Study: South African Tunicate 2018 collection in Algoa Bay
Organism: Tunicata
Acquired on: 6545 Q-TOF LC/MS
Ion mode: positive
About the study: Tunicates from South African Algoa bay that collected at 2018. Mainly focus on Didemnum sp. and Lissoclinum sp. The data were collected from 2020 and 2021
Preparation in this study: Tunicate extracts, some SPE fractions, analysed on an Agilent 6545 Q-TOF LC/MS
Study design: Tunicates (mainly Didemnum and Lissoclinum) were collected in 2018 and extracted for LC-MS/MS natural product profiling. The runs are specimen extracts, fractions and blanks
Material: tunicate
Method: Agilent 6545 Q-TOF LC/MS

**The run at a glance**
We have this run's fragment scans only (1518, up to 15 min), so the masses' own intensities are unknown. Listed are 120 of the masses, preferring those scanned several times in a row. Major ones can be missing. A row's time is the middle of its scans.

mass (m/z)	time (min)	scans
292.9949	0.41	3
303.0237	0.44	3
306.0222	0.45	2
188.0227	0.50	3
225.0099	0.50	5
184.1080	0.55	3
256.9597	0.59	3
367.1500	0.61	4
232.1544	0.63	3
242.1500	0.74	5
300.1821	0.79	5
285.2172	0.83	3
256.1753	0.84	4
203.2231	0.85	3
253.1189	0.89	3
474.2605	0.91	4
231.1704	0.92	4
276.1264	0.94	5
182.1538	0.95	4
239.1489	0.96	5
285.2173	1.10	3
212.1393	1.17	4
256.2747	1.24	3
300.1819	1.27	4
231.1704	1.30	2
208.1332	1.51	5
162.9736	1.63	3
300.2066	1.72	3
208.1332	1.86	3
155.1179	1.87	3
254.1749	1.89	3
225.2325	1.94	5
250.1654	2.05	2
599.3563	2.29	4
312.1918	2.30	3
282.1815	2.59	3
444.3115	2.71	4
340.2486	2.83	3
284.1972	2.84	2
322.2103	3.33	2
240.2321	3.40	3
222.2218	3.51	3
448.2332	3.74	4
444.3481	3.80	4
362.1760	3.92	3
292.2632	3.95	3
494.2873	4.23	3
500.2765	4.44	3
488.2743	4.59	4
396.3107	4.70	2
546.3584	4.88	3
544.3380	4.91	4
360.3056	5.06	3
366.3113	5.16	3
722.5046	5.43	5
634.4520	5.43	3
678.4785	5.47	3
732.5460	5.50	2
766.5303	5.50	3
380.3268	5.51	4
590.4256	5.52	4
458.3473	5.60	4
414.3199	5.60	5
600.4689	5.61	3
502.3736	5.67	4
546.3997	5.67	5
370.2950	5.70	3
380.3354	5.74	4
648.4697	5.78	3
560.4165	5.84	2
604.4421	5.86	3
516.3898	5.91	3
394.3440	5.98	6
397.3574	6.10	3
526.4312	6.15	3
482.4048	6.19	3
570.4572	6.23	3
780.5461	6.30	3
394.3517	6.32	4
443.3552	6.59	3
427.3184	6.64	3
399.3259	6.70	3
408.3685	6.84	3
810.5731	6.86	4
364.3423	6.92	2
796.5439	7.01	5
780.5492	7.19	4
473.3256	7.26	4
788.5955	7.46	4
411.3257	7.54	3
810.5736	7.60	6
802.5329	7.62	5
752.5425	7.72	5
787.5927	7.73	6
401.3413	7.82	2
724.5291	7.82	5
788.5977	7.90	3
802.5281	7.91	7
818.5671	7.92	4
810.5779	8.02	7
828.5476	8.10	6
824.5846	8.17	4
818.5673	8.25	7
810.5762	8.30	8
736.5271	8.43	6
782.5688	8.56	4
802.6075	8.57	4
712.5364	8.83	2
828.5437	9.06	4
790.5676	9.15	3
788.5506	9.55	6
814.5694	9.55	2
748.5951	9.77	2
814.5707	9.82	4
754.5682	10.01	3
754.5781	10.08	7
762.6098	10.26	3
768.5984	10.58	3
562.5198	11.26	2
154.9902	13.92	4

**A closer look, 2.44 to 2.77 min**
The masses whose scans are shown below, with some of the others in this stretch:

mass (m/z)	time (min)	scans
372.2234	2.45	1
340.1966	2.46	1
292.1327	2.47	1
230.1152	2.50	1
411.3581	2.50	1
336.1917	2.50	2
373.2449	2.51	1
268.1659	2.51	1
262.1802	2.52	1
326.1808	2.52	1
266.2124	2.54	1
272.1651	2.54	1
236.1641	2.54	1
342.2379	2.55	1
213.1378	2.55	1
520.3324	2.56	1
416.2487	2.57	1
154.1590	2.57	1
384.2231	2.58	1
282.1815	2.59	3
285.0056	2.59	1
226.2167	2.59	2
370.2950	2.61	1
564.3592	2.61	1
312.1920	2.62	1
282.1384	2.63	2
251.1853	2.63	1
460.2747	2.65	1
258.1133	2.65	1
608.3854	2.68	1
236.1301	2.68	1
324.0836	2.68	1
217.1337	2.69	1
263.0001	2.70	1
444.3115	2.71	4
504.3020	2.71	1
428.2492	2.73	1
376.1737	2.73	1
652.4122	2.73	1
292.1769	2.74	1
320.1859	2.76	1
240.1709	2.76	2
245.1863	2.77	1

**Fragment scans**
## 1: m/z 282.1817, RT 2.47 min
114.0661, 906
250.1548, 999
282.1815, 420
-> Best ion formula, uncertain: C14H24N3O3+.
Peaks:
- 114.0661 C4H8N3O+
- 250.1548 C13H20N3O2+ loss of CH4O
- 282.1815 precursor

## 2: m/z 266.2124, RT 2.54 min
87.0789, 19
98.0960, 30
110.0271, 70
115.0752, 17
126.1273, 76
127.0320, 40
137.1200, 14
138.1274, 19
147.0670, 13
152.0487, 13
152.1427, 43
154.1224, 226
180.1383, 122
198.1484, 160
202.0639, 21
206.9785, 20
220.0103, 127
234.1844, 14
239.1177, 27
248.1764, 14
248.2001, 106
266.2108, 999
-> Low-mass fragments fit 154.1224 C9H16NO+, 152.1427 C10H18N+, 138.1274 C9H16N+, 126.1273 C8H16N+, 115.0752 C6H11O2+, 98.0960 C6H12N+.

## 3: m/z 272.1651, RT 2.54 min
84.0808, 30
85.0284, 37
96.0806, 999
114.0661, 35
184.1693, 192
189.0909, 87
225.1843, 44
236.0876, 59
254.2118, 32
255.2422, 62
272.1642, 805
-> Formula candidates: C17H22NO2+ 0.59. If right, neutral C17H21NO2, [M+H]+. If C17H22NO2+: fragment formulas: 189.0909 C12H13O2+, 96.0806 C6H10N+.

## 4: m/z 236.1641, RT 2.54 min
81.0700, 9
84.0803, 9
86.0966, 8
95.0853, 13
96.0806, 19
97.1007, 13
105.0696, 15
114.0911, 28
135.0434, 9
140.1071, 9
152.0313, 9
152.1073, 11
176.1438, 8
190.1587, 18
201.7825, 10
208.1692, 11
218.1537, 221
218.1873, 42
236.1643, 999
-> The ion is C14H22NO2+.
Peaks:
- 81.0700 C6H9+
- 84.0803 C5H10N+
- 95.0853 C7H11+
- 96.0806 C6H10N+
- 97.1007 C7H13+
- 105.0696 C8H9+
- 114.0911 C6H12NO+
- 135.0434 C8H7O2+
- 140.1071 C8H14NO+ loss of C6H8O
- 152.1073 C9H14NO+ loss of C5H8O
- 190.1587 C13H20N+ loss of CH2O2
- 208.1692 C13H22NO+ loss of CO
- 218.1537 C14H20NO+ loss of H2O
- 236.1643 precursor

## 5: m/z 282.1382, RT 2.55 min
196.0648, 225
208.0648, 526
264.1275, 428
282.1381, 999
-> C12H20N5OS+; most likely C12H19N5OS as [M+H]+. No structure assigned.
Peaks:
- 196.0648 C7H10N5S+ loss of C5H10O
- 208.0648 C8H10N5S+ loss of C4H10O
- 264.1275 C12H18N5S+ loss of H2O
- 282.1381 precursor

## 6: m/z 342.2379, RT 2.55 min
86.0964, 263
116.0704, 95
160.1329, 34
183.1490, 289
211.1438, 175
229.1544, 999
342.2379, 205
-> C17H31N3O4, seen as [M+H]+. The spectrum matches diprotin A, CCC(C)C(N)C(=O)N1CCCC1C(=O)NC(C(=O)O)C(C)CC (MSI level 2). Regioisomers cannot be ruled out by MS2.
Peaks:
- 86.0964 C5H12N+
- 183.1490 C10H19N2O+
- 211.1438 C11H19N2O2+
- 229.1544 C11H21N2O3+
- 342.2379 precursor

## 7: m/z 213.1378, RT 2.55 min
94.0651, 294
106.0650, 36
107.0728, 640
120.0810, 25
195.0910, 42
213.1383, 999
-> Best ion formula, uncertain: C14H17N2+.
Peaks:
- 94.0651 C6H8N+
- 106.0650 C7H8N+
- 107.0728 C7H9N+•
- 213.1383 precursor

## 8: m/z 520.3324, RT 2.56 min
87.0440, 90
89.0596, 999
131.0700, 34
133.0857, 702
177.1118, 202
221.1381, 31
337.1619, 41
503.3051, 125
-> undecaethylene glycol, C22H46O12, [M+NH4]+, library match (level 2). SMILES OCCOCCOCCOCCOCCOCCOCCOCCOCCOCCOCCO.
Peaks:
- 87.0440 C4H7O2+
- 89.0596 C4H9O2+ from *CCOCCO
- 131.0700 C6H11O3+
- 133.0857 C6H13O3+ from *CCOCCOCCO
- 177.1118 C8H17O4+ from *CCOCCOCCOCCO
- 221.1381 C10H21O5+ from *CCOCCOCCOCCOCCO
- 503.3051 C22H47O12+ loss of NH3

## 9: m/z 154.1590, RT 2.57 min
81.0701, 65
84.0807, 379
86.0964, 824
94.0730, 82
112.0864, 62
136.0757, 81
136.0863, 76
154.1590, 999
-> The ion is C10H20N+.
Peaks:
- 81.0701 C6H9+ loss of C4H11N
- 84.0807 C5H10N+ loss of C5H10
- 86.0964 C5H12N+ loss of C5H8
- 154.1590 precursor

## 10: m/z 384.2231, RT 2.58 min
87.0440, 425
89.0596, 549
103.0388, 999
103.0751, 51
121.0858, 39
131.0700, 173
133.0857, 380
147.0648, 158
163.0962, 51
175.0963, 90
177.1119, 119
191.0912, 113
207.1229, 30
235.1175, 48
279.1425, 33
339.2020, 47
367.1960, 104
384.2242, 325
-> C16H34NO9+; most likely C16H30O9 as [M+NH4]+. No structure assigned.
Ranked candidates for C16H30O9 [M+NH4]+:
- O=C1COCCOCCOCCOCCOCCOCCOCCO1 (in silico) (19%)
- none of these (81%)
Peaks:
- 87.0440 C4H7O2+
- 89.0596 C4H9O2+
- 103.0388 C4H7O3+
- 103.0751 C5H11O2+
- 131.0700 C6H11O3+
- 133.0857 C6H13O3+
- 147.0648 C6H11O4+
- 163.0962 C7H15O4+
- 175.0963 C8H15O4+
- 177.1119 C8H17O4+
- 191.0912 C8H15O5+
- 235.1175 C10H19O6+
- 339.2020 C15H31O8+ loss of CH3NO
- 367.1960 C16H31O9+ loss of NH3
- 384.2242 precursor

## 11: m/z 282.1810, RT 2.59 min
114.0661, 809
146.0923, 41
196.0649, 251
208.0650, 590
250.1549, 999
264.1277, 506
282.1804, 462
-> Best ion formula, uncertain: C14H24N3O3+.
Peaks:
- 114.0661 C4H8N3O+
- 146.0923 C5H12N3O2+
- 250.1549 C13H20N3O2+ loss of CH4O
- 282.1804 precursor

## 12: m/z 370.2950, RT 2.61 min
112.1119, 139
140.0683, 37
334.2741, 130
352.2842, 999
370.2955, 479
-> The ion is C21H40NO4+.
Peaks:
- 112.1119 C7H14N+
- 334.2741 C21H36NO2+ loss of 2 H2O
- 352.2842 C21H38NO3+ loss of H2O
- 370.2955 precursor

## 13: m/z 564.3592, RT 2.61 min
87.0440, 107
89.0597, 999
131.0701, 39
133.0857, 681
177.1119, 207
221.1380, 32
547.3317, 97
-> dodecaethylene glycol, C24H50O13, [M+NH4]+, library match (level 2). SMILES OCCOCCOCCOCCOCCOCCOCCOCCOCCOCCOCCOCCO.
Peaks:
- 87.0440 C4H7O2+
- 89.0597 C4H9O2+ from *CCOCCO
- 131.0701 C6H11O3+
- 133.0857 C6H13O3+ from *CCOCCOCCO
- 177.1119 C8H17O4+ from *CCOCCOCCOCCO
- 221.1380 C10H21O5+ from *CCOCCOCCOCCOCCO
- 547.3317 C24H51O13+ loss of NH3

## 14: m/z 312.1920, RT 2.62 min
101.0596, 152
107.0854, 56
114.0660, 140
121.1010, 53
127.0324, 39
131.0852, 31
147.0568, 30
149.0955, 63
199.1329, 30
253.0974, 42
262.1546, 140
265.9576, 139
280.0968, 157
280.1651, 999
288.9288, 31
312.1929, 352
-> Best ion formula, uncertain: C15H26N3O4+.
Peaks:
- 101.0596 C5H9O2+
- 107.0854 C8H11+
- 114.0660 C4H8N3O+
- 121.1010 C9H13+
- 149.0955 C10H13O+
- 262.1546 C14H20N3O2+
- 280.1651 C14H22N3O3+ loss of CH4O
- 312.1929 precursor

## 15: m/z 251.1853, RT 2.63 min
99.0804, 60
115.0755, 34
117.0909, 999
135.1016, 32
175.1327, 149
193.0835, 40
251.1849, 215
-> C12H27O5+; most likely C12H26O5 as [M+H]+. No structure assigned.
Ranked candidates for C12H26O5 [M+H]+:
- CC(O)COCC(C)OC(C)COCC(C)O (29%)
- Tetrapropylene glycol, CC(O)COC(C)COC(C)COC(C)CO (18%)
- CC(O)COC(C)COCC(C)OCC(C)O (17%)
- 1-[2-[2-(2-hydroxypropoxy)propoxy]propoxy]propan-2-ol, CC(O)COCC(C)OCC(C)OCC(C)O (9%)
- 3-[3-[3-(3-hydroxypropoxy)propoxy]propoxy]propan-1-ol, OCCCOCCCOCCCOCCCO (9%)
- none of these (18%)
Peaks:
- 99.0804 C6H11O+
- 117.0909 C6H13O2+
- 175.1327 C9H19O3+ loss of C3H8O2
- 251.1849 precursor

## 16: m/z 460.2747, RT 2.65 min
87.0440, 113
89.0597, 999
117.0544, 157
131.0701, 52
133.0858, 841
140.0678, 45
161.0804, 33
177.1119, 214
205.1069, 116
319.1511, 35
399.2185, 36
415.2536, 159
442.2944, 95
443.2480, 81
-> C19H42NO11+; most likely C19H38O11 as [M+NH4]+. No structure assigned.
Ranked candidates for C19H38O11 [M+NH4]+:
- O=COCCOCCOCCOCCOCCOCCOCCOCCOCCO (in silico) (18%)
- O=C(O)CCOCCOCCOCCOCCOCCOCCOCCOCCO (12%)
- none of these (70%)
Peaks:
- 87.0440 C4H7O2+
- 89.0597 C4H9O2+
- 117.0544 C5H9O3+
- 131.0701 C6H11O3+
- 133.0858 C6H13O3+
- 177.1119 C8H17O4+
- 205.1069 C9H17O5+
- 415.2536 C18H39O10+ loss of CH3NO
- 443.2480 C19H39O11+ loss of NH3

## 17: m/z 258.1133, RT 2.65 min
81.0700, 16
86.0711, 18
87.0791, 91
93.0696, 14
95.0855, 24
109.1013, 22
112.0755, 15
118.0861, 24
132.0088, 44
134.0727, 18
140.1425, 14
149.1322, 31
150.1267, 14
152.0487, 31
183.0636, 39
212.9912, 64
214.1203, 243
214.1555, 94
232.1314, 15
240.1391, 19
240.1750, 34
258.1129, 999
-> Low-mass fragments fit 140.1425 C9H18N+, 118.0861 C5H12NO2+, 112.0755 C6H10NO+, 109.1013 C8H13+, 95.0855 C7H11+, 93.0696 C7H9+, 86.0711 C3H8N3+, 81.0700 C6H9+.

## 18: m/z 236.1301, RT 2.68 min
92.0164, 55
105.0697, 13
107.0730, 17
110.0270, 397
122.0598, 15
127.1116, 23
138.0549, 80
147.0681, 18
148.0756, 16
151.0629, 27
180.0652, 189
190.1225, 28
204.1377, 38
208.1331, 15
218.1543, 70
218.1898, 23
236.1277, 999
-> Low-mass fragments fit 127.1116 C8H15O+.

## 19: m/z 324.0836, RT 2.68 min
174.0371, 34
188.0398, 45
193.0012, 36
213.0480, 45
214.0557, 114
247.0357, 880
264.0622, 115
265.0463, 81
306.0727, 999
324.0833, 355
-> Formula candidates: C14H18N3O2S2+ 0.76. If right, neutral C14H17N3O2S2, [M+H]+. If C14H18N3O2S2+: assigned ions: 306.0727 C14H16N3OS2+, 265.0463 C12H13N2OS2+, 264.0622 C12H14N3S2+, 247.0357 C12H11N2S2+, 213.0480 C12H9N2S+. Mass differences fit H2O to 306.0727, C2H4O2 to 264.0622.

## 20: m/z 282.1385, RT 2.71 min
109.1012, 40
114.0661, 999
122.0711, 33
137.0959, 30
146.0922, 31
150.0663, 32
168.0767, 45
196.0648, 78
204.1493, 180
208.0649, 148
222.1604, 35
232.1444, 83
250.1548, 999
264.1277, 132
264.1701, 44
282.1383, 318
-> Best ion formula, uncertain: C12H20N5OS+. This scan alone may not settle the call.
Peaks:
- 109.1012 C8H13+
- 114.0661 C4H8N3O+
- 196.0648 C7H10N5S+ loss of C5H10O
- 204.1493 C12H18N3+ loss of H2N2OS
- 208.0649 C8H10N5S+ loss of C4H10O
- 264.1277 C12H18N5S+ loss of H2O
- 282.1383 precursor

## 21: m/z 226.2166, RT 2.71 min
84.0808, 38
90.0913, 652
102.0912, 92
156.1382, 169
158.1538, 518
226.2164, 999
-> The ion is C14H28NO+.
Peaks:
- 84.0808 C5H10N+
- 90.0913 C4H12NO+
- 102.0912 C5H12NO+
- 156.1382 C9H18NO+ loss of C5H10
- 158.1538 C9H20NO+ loss of C5H8
- 226.2164 precursor

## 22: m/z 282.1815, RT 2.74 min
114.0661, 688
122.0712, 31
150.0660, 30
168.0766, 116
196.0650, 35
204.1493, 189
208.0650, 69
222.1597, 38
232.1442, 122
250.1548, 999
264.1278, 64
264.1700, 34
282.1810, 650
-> C14H24N3O3+; most likely C14H23N3O3 as [M+H]+. No structure assigned.
Peaks:
- 114.0661 C4H8N3O+
- 168.0766 C7H10N3O2+
- 204.1493 C12H18N3+ loss of C2H6O3
- 232.1442 C13H18N3O+
- 250.1548 C13H20N3O2+ loss of CH4O
- 282.1810 precursor

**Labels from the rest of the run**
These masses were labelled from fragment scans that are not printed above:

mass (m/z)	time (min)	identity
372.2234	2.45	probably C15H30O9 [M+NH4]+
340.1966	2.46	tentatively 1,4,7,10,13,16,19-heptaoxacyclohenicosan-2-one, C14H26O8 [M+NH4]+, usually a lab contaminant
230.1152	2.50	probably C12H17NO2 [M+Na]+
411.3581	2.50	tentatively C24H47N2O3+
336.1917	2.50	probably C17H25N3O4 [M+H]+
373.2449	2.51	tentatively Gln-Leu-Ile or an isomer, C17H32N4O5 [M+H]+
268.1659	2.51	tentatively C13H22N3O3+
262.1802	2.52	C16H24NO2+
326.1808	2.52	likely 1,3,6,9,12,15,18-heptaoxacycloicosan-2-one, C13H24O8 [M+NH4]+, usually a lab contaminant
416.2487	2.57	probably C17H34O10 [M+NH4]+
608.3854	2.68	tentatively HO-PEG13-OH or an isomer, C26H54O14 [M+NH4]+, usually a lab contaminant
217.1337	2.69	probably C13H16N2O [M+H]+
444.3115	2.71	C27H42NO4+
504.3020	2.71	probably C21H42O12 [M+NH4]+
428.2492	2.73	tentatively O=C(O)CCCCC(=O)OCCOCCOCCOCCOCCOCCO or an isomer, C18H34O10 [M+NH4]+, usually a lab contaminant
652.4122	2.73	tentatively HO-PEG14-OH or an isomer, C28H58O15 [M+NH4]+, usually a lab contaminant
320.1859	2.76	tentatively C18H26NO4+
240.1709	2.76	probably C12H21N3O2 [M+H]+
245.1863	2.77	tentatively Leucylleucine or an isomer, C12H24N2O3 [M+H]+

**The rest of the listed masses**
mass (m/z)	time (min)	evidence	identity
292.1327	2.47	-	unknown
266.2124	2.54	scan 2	unknown
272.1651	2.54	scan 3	unknown
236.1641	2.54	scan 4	C14H22NO2+
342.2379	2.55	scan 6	putatively diprotin A or an isomer, C17H31N3O4 [M+H]+
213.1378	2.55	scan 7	tentatively C14H17N2+
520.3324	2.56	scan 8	putatively undecaethylene glycol, C22H46O12 [M+NH4]+, usually a lab contaminant
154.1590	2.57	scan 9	C10H20N+
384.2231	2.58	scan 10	probably C16H30O9 [M+NH4]+, in a PEG-type series, so probably a contaminant
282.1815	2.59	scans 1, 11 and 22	probably C14H23N3O3 [M+H]+
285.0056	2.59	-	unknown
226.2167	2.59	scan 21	C14H28NO+
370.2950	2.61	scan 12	C21H40NO4+
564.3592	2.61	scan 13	putatively dodecaethylene glycol, C24H50O13 [M+NH4]+, usually a lab contaminant
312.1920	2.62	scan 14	tentatively C15H26N3O4+
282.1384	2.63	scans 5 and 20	probably C12H19N5OS [M+H]+
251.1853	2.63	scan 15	probably C12H26O5 [M+H]+
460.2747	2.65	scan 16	probably C19H38O11 [M+NH4]+
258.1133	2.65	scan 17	unknown
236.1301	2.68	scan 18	unknown
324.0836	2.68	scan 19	unknown
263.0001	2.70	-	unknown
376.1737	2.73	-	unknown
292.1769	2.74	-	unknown